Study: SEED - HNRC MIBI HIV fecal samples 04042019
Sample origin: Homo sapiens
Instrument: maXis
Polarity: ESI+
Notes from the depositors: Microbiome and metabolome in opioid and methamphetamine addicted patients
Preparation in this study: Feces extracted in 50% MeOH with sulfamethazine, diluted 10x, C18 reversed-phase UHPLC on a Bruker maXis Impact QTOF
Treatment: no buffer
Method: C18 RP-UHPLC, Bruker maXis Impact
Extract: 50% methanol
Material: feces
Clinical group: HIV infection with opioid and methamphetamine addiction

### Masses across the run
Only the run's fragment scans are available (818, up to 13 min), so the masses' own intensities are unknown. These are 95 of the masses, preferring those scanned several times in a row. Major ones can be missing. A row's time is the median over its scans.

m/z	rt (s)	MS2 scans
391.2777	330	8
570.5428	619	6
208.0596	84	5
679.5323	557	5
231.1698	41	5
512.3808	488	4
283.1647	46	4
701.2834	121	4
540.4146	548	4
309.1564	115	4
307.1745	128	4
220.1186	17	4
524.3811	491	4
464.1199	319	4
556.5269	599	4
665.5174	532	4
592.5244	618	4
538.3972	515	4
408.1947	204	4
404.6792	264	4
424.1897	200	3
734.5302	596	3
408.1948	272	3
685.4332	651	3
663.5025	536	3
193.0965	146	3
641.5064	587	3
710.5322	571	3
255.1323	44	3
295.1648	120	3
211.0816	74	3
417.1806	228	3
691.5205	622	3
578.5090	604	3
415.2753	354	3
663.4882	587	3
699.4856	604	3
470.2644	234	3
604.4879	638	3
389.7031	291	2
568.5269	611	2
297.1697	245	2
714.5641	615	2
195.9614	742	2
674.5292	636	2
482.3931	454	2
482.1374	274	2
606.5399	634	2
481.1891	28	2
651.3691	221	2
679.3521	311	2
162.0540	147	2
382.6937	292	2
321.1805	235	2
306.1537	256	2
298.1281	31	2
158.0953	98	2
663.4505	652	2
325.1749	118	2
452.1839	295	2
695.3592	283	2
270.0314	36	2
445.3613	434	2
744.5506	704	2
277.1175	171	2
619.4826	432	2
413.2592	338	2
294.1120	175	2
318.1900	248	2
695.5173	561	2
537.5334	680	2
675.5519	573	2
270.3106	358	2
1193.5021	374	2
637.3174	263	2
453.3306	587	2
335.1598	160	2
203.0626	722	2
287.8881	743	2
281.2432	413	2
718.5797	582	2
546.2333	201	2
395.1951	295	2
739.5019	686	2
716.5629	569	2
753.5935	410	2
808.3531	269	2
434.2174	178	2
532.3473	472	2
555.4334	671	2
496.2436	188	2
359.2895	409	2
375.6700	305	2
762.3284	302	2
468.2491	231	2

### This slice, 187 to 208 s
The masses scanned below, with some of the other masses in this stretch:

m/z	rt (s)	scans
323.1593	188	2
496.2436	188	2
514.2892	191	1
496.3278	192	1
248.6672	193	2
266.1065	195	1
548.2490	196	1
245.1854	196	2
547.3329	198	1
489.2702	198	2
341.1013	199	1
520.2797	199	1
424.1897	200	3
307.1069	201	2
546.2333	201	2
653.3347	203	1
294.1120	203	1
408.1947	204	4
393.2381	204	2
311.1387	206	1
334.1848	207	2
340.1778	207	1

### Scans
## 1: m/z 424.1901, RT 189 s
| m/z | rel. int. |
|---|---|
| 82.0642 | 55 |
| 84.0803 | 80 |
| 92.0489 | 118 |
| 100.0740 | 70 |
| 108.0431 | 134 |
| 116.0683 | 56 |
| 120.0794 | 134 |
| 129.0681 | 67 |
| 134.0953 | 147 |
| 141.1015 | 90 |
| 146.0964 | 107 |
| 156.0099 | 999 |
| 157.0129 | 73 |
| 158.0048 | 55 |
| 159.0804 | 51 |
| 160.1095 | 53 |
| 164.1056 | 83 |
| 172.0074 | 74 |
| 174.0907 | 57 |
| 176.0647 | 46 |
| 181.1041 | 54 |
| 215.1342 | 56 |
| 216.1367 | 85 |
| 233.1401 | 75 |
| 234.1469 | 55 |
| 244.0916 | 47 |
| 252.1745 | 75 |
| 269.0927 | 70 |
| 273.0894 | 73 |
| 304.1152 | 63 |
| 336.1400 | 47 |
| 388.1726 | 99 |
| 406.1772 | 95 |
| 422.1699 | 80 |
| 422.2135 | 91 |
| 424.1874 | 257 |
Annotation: C20H30N3O5S+; most likely C20H29N3O5S as [M+H]+. No structure assigned. (p = 0.94). Likely class: Benzene and substituted derivatives.
Structure candidates for C20H29N3O5S [M+H]+, most likely first:
  CC(O)(CO)CN(CC(O)C(N)Cc1ccccc1)S(=O)(=O)c1ccc(N)cc1 (in silico) (0.16)
  none of these (0.84)
Peaks:
  m/z 82.0642 C5H8N+
  m/z 84.0803 C5H10N+
  m/z 92.0489 C6H6N+
  m/z 100.0740 C5H10NO+
  m/z 108.0431 C6H6NO+
  m/z 116.0683 C5H10NO2+
  m/z 120.0794 C8H10N+
  m/z 129.0681 C10H9+
  m/z 134.0953 C9H12N+
  m/z 141.1015 C7H13N2O+
  m/z 146.0964 C10H12N+
  m/z 156.0099 C6H6NO2S+
  m/z 159.0804 C11H11O+
  m/z 160.1095 C11H14N+
  m/z 164.1056 C10H14NO+
  m/z 174.0907 C11H12NO+
  m/z 176.0647 C5H10N3O4+
  m/z 216.1367 C14H18NO+
  m/z 234.1469 C14H20NO2+
  m/z 244.0916 C9H14N3O5+
  m/z 269.0927 C12H17N2O3S+
  m/z 273.0894 C11H17N2O4S+
  m/z 304.1152 C16H18NO5+
  m/z 406.1772 C20H28N3O4S+
  m/z 424.1874 C20H30N3O5S+ (precursor)

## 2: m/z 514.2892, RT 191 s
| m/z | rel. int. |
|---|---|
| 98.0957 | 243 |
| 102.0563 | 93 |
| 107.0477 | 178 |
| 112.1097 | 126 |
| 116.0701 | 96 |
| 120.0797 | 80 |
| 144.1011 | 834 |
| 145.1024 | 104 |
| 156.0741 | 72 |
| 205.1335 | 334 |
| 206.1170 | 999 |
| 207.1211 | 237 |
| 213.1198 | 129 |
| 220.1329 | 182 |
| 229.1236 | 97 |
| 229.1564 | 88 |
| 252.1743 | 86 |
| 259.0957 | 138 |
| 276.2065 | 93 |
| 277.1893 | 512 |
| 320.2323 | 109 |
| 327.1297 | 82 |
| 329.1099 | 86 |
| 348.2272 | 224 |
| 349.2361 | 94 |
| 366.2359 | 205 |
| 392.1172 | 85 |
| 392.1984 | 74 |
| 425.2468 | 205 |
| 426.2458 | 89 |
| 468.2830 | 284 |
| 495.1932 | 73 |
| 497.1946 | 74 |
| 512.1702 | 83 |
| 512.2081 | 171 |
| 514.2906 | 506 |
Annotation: Tentative composition C28H40N3O6+. (p = 0.59).
Peaks:
  m/z 98.0957 C6H12N+
  m/z 107.0477 C7H7O+
  m/z 112.1097 C7H14N+
  m/z 116.0701 C5H10NO2+
  m/z 120.0797 C8H10N+
  m/z 144.1011 C7H14NO2+
  m/z 156.0741 C6H10N3O2+
  m/z 205.1335 C12H17N2O+
  m/z 206.1170 C12H16NO2+
  m/z 213.1198 C10H17N2O3+
  m/z 220.1329 C13H18NO2+
  m/z 229.1564 C16H21O+
  m/z 252.1743 C18H22N+
  m/z 259.0957 C15H15O4+
  m/z 276.2065 C16H26N3O+
  m/z 277.1893 C16H25N2O2+
  m/z 327.1297 C18H19N2O4+
  m/z 329.1099 C17H17N2O5+
  m/z 349.2361 C21H33O4+
  m/z 366.2359 C19H32N3O4+
  m/z 468.2830 C27H38N3O4+
  m/z 514.2906 C28H40N3O6+ (precursor)

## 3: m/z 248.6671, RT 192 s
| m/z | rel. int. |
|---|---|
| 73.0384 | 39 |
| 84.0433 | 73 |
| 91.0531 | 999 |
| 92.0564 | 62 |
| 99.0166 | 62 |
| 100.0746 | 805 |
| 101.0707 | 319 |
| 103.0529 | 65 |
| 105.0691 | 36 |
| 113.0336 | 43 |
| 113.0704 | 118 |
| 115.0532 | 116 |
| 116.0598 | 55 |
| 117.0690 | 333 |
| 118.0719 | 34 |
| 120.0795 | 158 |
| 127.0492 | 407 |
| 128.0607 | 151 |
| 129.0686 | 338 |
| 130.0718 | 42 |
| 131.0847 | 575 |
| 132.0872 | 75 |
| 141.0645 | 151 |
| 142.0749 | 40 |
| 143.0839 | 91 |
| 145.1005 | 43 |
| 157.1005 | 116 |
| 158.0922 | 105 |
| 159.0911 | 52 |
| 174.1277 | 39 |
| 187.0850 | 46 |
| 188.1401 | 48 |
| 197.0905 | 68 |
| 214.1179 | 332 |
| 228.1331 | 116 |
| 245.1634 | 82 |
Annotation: Unknown.

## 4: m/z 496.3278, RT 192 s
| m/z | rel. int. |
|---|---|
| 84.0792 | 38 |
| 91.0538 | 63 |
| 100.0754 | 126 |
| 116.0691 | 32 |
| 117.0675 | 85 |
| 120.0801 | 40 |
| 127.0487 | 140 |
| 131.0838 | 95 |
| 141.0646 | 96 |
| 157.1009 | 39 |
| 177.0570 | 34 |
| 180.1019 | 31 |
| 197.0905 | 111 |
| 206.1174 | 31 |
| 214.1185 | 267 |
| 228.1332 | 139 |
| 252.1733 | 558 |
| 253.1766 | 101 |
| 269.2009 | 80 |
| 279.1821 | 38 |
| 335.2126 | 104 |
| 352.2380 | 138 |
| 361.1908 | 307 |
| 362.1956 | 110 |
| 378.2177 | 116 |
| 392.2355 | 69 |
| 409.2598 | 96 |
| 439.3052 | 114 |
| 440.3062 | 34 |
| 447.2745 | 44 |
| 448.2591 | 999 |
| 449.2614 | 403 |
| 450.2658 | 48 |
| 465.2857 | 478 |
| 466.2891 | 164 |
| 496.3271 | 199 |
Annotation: Tentative composition C28H42N5O3+. (p = 0.89). Likely class: Carboxylic acids and derivatives.
Peaks:
  m/z 91.0538 C7H7+
  m/z 100.0754 C5H10NO+
  m/z 117.0675 C9H9+
  m/z 127.0487 C5H7N2O2+
  m/z 131.0838 C10H11+
  m/z 141.0646 C6H9N2O2+
  m/z 197.0905 C9H13N2O3+
  m/z 214.1185 C9H16N3O3+
  m/z 228.1332 C10H18N3O3+
  m/z 252.1733 C18H22N+
  m/z 269.2009 C18H25N2+
  m/z 352.2380 C22H30N3O+
  m/z 378.2177 C23H28N3O2+
  m/z 409.2598 C24H33N4O2+
  m/z 439.3052 C26H39N4O2+
  m/z 447.2745 C27H35N4O2+
  m/z 465.2857 C27H37N4O3+
  m/z 496.3271 C28H42N5O3+ (precursor)

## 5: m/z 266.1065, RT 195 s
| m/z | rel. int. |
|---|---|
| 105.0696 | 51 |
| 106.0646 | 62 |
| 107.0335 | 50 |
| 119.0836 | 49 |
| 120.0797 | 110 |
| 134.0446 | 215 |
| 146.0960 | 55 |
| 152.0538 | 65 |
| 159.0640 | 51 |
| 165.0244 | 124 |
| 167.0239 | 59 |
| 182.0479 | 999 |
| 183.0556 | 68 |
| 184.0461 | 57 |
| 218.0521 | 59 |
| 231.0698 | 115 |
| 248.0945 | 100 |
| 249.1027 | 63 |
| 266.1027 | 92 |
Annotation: [M+H]+ of C11H15N5OS, probably CSc1nc(NCC=C(C)CO)c2[nH]cnc2n1. (p = 0.71). Likely class: Imidazopyrimidines.
Structure candidates for C11H15N5OS [M+H]+, most likely first:
  CSc1nc(NCC=C(C)CO)c2[nH]cnc2n1 (0.71)
  none of these (0.29)
Peaks:
  m/z 105.0696 C8H9+
  m/z 106.0646 C7H8N+
  m/z 107.0335 C4H3N4+
  m/z 120.0797 C8H10N+
  m/z 134.0446 C5H4N5+
  m/z 159.0640 C8H7N4+
  m/z 182.0479 C6H8N5S+ from *Nc1nc(SC)nc2nc[nH]c12
  m/z 231.0698 C11H11N4S+
  m/z 248.0945 C11H14N5S+
  m/z 266.1027 C11H16N5OS+ (precursor)

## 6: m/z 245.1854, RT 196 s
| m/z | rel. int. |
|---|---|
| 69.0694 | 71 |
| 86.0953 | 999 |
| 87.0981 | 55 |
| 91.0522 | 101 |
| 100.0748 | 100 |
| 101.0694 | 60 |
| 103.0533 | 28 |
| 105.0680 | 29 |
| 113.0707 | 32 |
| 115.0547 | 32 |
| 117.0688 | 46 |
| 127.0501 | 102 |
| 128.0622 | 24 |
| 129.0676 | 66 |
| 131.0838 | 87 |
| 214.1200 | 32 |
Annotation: C12H25N2O3+; most likely C12H24N2O3 as [M+H]+. No structure assigned. (p = 0.99). Likely class: Carboxylic acids and derivatives.
Structure candidates for C12H24N2O3 [M+H]+, most likely first:
  Leucylleucine, CC(C)CC(N)C(=O)NC(CC(C)C)C(=O)O (0.36)
  H-Ile-Leu-OH, CCC(C)C(N)C(=O)NC(CC(C)C)C(=O)O (0.04)
  Isoleucylisoleucine, CCC(C)C(N)C(=O)NC(C(=O)O)C(C)CC (0.04)
  H-Leu-Ile-OH, CCC(C)C(NC(=O)C(N)CC(C)C)C(=O)O (0.04)
  none of these (0.52)
Peaks:
  m/z 69.0694 C5H9+
  m/z 86.0953 C5H12N+
  m/z 91.0522 C7H7+
  m/z 100.0748 C5H10NO+
  m/z 101.0694 C4H9N2O+
  m/z 117.0688 C9H9+
  m/z 127.0501 C5H7N2O2+
  m/z 129.0676 C10H9+
  m/z 131.0838 C10H11+

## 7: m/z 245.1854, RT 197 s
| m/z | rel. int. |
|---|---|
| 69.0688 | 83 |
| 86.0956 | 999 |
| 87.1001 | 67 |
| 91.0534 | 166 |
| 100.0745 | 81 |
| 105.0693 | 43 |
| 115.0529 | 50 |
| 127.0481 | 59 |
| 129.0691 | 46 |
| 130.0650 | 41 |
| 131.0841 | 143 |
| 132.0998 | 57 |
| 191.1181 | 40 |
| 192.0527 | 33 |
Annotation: C12H25N2O3+; most likely C12H24N2O3 as [M+H]+. No structure assigned. (p = 0.94). Likely class: Carboxylic acids and derivatives.
Structure candidates for C12H24N2O3 [M+H]+, most likely first:
  Isoleucylisoleucine, CCC(C)C(N)C(=O)NC(C(=O)O)C(C)CC (0.06)
  Leucylleucine, CC(C)CC(N)C(=O)NC(CC(C)C)C(=O)O (0.05)
  H-Leu-Ile-OH, CCC(C)C(NC(=O)C(N)CC(C)C)C(=O)O (0.05)
  H-Ile-Leu-OH, CCC(C)C(N)C(=O)NC(CC(C)C)C(=O)O (0.04)
  none of these (0.80)
Peaks:
  m/z 69.0688 C5H9+
  m/z 86.0956 C5H12N+
  m/z 91.0534 C7H7+
  m/z 100.0745 C5H10NO+
  m/z 105.0693 C8H9+
  m/z 115.0529 C9H7+
  m/z 127.0481 C5H7N2O2+
  m/z 129.0691 C10H9+
  m/z 130.0650 C9H8N+
  m/z 131.0841 C10H11+
  m/z 132.0998 C6H14NO2+

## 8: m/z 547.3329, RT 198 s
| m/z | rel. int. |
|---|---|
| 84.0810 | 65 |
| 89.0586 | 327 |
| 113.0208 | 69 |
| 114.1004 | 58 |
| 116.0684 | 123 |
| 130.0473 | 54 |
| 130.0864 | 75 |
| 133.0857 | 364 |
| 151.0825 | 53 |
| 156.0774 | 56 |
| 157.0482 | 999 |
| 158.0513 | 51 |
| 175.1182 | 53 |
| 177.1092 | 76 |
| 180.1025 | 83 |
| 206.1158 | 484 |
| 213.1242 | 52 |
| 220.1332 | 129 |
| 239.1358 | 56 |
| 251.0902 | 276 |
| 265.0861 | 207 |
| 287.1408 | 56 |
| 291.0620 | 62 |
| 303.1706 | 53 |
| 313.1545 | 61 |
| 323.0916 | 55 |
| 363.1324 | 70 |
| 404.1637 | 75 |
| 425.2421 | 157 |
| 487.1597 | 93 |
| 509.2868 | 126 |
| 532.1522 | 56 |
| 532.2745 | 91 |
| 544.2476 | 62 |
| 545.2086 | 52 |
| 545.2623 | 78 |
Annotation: [M+H]+ of C24H50O13, probably dodecaethylene glycol, OCCOCCOCCOCCOCCOCCOCCOCCOCCOCCOCCOCCO. A better scan would help confirm this. (p = 0.75).
Structure candidates for C24H50O13 [M+H]+, most likely first:
  dodecaethylene glycol, OCCOCCOCCOCCOCCOCCOCCOCCOCCOCCOCCOCCO (0.75)
  OCCOCCOCCOCCOCCOCCCCOCCOCCOCCOCCOCCOO (0.04)
  none of these (0.21)
Peaks:
  m/z 89.0586 C4H9O2+ from *CCOCCO
  m/z 133.0857 C6H13O3+ from *CCOCCOCCO
  m/z 157.0482 C7H9O4+
  m/z 177.1092 C8H17O4+ from *CCOCCOCCOCCO
  m/z 213.1242 C15H17O+
  m/z 251.0902 C13H15O5+
  m/z 287.1408 C21H19O+

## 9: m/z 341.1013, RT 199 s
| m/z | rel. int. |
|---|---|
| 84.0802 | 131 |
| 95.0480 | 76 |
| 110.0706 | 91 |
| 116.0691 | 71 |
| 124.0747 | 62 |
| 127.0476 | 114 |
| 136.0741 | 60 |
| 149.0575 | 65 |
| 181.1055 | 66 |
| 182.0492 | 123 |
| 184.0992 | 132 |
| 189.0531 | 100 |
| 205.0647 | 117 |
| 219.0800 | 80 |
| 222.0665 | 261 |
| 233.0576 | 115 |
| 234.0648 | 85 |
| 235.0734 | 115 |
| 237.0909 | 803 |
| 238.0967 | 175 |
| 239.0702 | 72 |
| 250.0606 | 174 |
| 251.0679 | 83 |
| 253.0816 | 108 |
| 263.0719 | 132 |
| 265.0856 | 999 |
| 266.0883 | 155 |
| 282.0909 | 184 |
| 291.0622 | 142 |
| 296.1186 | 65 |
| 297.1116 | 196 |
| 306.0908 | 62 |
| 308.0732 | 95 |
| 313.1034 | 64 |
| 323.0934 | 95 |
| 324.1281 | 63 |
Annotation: Losses from the precursor: CO2 to 297.1116. Small ions: 116.0691 C5H10NO2+, 84.0802 C5H10N+. Ranked ion formulas (unconfirmed): C20H13N4O2+, score 0.45.

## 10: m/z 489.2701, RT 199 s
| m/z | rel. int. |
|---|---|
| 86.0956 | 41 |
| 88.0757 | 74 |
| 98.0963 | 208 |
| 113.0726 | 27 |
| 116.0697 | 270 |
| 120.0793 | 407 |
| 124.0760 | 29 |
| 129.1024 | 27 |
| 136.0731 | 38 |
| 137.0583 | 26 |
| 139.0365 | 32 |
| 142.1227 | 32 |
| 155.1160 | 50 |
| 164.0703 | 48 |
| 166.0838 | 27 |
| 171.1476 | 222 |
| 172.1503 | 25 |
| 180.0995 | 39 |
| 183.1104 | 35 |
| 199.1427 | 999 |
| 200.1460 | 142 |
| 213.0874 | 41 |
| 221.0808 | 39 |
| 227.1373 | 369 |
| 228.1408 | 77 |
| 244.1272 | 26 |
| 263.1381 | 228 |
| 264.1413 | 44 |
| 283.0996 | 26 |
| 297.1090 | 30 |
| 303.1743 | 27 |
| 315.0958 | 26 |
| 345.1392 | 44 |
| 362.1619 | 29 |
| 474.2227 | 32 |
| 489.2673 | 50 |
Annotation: Tentative composition C25H37N4O6+. (p = 0.54).
Peaks:
  m/z 86.0956 C5H12N+
  m/z 88.0757 C4H10NO+
  m/z 98.0963 C6H12N+
  m/z 116.0697 C5H10NO2+
  m/z 120.0793 C8H10N+
  m/z 155.1160 C8H15N2O+
  m/z 164.0703 C9H10NO2+
  m/z 171.1476 C9H19N2O+
  m/z 199.1427 C10H19N2O2+
  m/z 227.1373 C11H19N2O3+
  m/z 263.1381 C14H19N2O3+
  m/z 345.1392 C18H21N2O5+
  m/z 489.2673 C25H37N4O6+ (precursor)

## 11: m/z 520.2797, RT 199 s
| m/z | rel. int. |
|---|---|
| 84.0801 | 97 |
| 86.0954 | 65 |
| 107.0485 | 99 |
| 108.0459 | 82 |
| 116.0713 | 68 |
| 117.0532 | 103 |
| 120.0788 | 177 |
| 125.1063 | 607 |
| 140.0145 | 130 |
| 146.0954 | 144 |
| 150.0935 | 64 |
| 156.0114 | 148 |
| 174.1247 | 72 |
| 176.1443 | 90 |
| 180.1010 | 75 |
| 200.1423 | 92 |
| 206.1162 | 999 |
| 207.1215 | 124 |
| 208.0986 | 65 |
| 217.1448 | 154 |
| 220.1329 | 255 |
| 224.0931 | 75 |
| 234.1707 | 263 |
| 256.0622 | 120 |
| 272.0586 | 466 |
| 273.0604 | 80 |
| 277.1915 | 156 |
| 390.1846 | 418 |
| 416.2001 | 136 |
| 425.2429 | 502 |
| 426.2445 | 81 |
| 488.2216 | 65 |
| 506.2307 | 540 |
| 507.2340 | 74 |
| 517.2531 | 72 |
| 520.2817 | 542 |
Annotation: Small ions: 146.0954 C10H12N+, 125.1063 C7H13N2+, 117.0532 C5H9O3+, 86.0954 C5H12N+, 84.0801 C5H10N+.

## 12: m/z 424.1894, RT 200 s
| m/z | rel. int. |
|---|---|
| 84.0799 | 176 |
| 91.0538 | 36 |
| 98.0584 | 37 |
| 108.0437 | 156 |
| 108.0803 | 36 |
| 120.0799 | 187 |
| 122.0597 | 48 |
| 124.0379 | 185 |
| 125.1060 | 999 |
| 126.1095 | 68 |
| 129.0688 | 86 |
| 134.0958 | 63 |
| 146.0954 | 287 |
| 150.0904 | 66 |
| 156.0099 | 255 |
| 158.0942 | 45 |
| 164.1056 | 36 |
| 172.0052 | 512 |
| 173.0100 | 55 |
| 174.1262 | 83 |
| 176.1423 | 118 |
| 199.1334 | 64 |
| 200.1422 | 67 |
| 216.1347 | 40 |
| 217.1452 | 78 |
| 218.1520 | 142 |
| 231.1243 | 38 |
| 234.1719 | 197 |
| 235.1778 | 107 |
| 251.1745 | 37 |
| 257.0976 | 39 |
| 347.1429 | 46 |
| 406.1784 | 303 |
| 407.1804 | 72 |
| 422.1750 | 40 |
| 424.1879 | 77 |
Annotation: C20H30N3O5S+; most likely C20H29N3O5S as [M+H]+. No structure assigned. (p = 0.72). Likely class: Benzene and substituted derivatives.
Peaks:
  m/z 84.0799 C5H10N+
  m/z 108.0437 C6H6NO+
  m/z 120.0799 C8H10N+
  m/z 122.0597 C7H8NO+
  m/z 124.0379 C6H6NO2+
  m/z 125.1060 C7H13N2+
  m/z 129.0688 C10H9+
  m/z 134.0958 C9H12N+
  m/z 146.0954 C10H12N+
  m/z 150.0904 C9H12NO+
  m/z 156.0099 C6H6NO2S+
  m/z 158.0942 C11H12N+
  m/z 172.0052 C6H6NO3S+
  m/z 174.1262 C12H16N+
  m/z 176.1423 C12H18N+
  m/z 200.1422 C14H18N+
  m/z 218.1520 C14H20NO+
  m/z 235.1778 C14H23N2O+
  m/z 347.1429 C18H23N2O3S+
  m/z 406.1784 C20H28N3O4S+
  m/z 424.1879 C20H30N3O5S+ (precursor)

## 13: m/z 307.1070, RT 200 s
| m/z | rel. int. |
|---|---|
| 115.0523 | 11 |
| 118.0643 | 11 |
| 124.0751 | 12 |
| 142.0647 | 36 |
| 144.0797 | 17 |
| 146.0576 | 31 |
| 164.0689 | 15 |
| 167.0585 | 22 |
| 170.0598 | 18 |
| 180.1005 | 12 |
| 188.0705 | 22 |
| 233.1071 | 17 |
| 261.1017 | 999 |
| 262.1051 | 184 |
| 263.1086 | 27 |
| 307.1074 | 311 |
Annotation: C18H15N2O3+; most likely C18H14N2O3 as [M+H]+. No structure assigned. (p = 0.93).
Peaks:
  m/z 261.1017 C17H13N2O+
  m/z 307.1074 C18H15N2O3+ (precursor)

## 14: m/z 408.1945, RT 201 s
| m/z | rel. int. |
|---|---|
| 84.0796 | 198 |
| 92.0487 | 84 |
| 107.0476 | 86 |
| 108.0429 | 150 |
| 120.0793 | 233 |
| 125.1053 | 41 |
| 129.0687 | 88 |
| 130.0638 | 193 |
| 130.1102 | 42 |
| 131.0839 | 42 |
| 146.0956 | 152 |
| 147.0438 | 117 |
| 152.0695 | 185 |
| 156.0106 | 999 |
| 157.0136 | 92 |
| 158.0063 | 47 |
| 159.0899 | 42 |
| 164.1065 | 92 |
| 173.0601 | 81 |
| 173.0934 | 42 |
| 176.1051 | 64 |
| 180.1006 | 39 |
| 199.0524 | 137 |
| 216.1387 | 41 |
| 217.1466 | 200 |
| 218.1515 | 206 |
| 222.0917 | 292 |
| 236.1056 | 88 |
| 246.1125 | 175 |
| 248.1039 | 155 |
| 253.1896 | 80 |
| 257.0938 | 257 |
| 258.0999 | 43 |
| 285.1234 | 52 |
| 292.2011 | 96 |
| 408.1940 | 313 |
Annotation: C20H30N3O4S+; most likely C20H29N3O4S as [M+H]+. No structure assigned. (p = 0.76). Likely class: Benzene and substituted derivatives.
Structure candidates for C20H29N3O4S [M+H]+, most likely first:
  CC(C)(O)CN(CC(O)C(N)Cc1ccccc1)S(=O)(=O)c1ccc(N)cc1 (0.23)
  CC(CO)CN(CC(O)C(N)Cc1ccccc1)S(=O)(=O)c1ccc(N)cc1 (in silico) (0.08)
  none of these (0.69)
Peaks:
  m/z 84.0796 C5H10N+
  m/z 92.0487 C6H6N+
  m/z 107.0476 C7H7O+
  m/z 108.0429 C6H6NO+
  m/z 120.0793 C8H10N+
  m/z 125.1053 C7H13N2+
  m/z 129.0687 C10H9+
  m/z 130.0638 C9H8N+
  m/z 131.0839 C10H11+
  m/z 146.0956 C10H12N+
  m/z 147.0438 C9H7O2+
  m/z 152.0695 C8H10NO2+
  m/z 156.0106 C6H6NO2S+
  m/z 159.0899 C10H11N2+
  m/z 164.1065 C10H14NO+
  m/z 176.1051 C11H14NO+
  m/z 216.1387 C11H22NOS+
  m/z 218.1515 C14H20NO+
  m/z 236.1056 C8H18N3O3S+
  m/z 253.1896 C14H25N2O2+
  m/z 257.0938 C11H17N2O3S+
  m/z 292.2011 C16H26N3O2+
  m/z 408.1940 C20H30N3O4S+ (precursor)

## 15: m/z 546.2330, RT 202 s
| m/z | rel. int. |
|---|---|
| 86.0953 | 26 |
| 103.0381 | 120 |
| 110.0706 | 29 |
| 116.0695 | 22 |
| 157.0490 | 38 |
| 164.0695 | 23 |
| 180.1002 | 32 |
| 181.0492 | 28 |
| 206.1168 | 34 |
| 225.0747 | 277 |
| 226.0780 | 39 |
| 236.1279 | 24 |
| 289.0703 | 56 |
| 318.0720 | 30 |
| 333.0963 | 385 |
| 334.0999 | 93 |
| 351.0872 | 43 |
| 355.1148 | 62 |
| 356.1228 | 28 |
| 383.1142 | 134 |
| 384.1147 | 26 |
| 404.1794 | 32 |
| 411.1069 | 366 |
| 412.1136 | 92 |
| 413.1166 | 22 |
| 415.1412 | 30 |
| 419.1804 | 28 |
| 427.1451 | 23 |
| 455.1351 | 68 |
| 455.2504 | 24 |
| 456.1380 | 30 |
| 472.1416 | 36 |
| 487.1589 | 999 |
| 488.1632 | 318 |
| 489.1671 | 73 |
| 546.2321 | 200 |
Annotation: Losses from the precursor: C3H9N to 487.1589. Small ions: 103.0381 C4H7O3+.

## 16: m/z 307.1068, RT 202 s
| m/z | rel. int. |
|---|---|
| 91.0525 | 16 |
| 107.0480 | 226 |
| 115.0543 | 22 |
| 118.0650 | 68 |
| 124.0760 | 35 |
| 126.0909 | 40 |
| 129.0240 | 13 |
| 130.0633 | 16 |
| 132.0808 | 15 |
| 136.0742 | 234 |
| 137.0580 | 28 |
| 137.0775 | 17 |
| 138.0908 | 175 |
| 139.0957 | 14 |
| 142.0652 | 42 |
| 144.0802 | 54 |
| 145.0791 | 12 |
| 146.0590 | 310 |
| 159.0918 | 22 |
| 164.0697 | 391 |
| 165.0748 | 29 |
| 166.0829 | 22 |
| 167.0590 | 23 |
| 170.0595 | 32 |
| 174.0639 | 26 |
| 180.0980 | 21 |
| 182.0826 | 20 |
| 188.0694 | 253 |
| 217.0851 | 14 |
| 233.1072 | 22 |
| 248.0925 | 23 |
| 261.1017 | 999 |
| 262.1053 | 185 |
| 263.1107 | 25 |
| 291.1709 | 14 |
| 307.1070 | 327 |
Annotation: C18H15N2O3+; most likely C18H14N2O3 as [M+H]+. No structure assigned. (p = 0.83).
Peaks:
  m/z 107.0480 C7H7O+
  m/z 118.0650 C8H8N+
  m/z 136.0742 C8H10NO+
  m/z 142.0652 C10H8N+
  m/z 144.0802 C10H10N+
  m/z 146.0590 C9H8NO+
  m/z 164.0697 C9H10NO2+
  m/z 188.0694 C11H10NO2+
  m/z 261.1017 C17H13N2O+
  m/z 307.1070 C18H15N2O3+ (precursor)

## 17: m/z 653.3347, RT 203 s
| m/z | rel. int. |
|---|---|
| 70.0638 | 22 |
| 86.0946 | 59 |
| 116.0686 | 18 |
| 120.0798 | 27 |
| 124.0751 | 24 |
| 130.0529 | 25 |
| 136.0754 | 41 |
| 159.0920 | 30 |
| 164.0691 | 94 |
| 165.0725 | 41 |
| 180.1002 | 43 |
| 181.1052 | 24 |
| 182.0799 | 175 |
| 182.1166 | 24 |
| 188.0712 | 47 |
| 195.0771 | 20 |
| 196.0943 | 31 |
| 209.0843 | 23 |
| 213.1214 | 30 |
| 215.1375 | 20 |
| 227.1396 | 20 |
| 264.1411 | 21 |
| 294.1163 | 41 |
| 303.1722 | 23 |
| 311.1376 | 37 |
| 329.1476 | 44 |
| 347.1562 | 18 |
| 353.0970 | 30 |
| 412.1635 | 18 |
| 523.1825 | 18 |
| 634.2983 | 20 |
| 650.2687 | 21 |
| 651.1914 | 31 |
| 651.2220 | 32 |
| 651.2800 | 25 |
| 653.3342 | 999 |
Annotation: Small ions: 120.0798 C8H10N+, 116.0686 C5H10NO2+, 86.0946 C5H12N+, 70.0638 C4H8N+.

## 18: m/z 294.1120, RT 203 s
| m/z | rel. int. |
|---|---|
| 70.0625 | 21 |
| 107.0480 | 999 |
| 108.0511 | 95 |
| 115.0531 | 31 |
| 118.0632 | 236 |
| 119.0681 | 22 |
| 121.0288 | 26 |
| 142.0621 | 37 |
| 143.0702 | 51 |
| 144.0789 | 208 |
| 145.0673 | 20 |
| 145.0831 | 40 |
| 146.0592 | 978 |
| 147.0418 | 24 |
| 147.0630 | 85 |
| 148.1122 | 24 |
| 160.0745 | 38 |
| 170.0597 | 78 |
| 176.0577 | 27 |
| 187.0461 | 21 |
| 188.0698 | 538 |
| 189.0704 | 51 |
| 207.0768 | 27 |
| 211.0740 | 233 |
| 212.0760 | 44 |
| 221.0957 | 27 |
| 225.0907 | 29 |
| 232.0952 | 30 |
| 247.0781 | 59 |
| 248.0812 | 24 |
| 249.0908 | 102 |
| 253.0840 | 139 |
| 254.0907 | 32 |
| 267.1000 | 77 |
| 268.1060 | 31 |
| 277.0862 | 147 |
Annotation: Tentative composition C18H16NO3+. (p = 0.57).
Peaks:
  m/z 107.0480 C7H7O+
  m/z 118.0632 C8H8N+
  m/z 144.0789 C10H10N+
  m/z 146.0592 C9H8NO+
  m/z 170.0597 C11H8NO+
  m/z 188.0698 C11H10NO2+
  m/z 211.0740 C14H11O2+
  m/z 249.0908 C17H13O2+
  m/z 253.0840 C16H13O3+
  m/z 267.1000 C17H15O3+
  m/z 277.0862 C18H13O3+

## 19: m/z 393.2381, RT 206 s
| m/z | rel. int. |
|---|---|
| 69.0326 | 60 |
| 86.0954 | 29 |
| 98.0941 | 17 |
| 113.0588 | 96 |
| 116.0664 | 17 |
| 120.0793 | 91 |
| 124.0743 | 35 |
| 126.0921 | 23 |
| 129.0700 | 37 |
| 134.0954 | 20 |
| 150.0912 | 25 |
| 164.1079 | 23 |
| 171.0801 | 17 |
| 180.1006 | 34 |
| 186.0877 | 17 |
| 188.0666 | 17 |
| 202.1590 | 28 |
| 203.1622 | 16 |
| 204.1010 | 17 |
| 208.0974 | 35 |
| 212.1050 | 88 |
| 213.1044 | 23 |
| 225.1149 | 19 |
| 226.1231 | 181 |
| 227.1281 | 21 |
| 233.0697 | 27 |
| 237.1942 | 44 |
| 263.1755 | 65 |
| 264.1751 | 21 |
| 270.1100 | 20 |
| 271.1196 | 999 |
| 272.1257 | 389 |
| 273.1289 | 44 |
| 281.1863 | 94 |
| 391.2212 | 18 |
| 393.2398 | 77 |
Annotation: Tentative composition C21H33N2O5+. A better scan would help confirm this. Much of the strong signal is not assigned to this ion.

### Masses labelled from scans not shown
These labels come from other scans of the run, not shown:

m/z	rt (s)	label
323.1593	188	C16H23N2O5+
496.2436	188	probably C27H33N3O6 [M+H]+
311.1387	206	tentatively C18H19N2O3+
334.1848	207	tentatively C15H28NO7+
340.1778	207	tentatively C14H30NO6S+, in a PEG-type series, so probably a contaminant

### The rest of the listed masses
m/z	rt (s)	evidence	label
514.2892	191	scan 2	tentatively C28H40N3O6+
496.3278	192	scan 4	tentatively C28H42N5O3+
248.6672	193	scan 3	no label
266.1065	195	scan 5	likely CSc1nc(NCC=C(C)CO)c2[nH]cnc2n1, C11H15N5OS [M+H]+
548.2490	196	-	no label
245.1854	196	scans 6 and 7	probably C12H24N2O3 [M+H]+
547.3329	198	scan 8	likely dodecaethylene glycol, C24H50O13 [M+H]+, usually a lab contaminant
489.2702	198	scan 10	tentatively C25H37N4O6+
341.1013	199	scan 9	no label
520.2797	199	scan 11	no label
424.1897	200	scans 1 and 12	probably C20H29N3O5S [M+H]+
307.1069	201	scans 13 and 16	probably C18H14N2O3 [M+H]+
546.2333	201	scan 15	no label
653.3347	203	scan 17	no label
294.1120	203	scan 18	tentatively C18H16NO3+
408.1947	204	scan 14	probably C20H29N3O4S [M+H]+
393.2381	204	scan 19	tentatively C21H33N2O5+ (the spectrum may be mixed)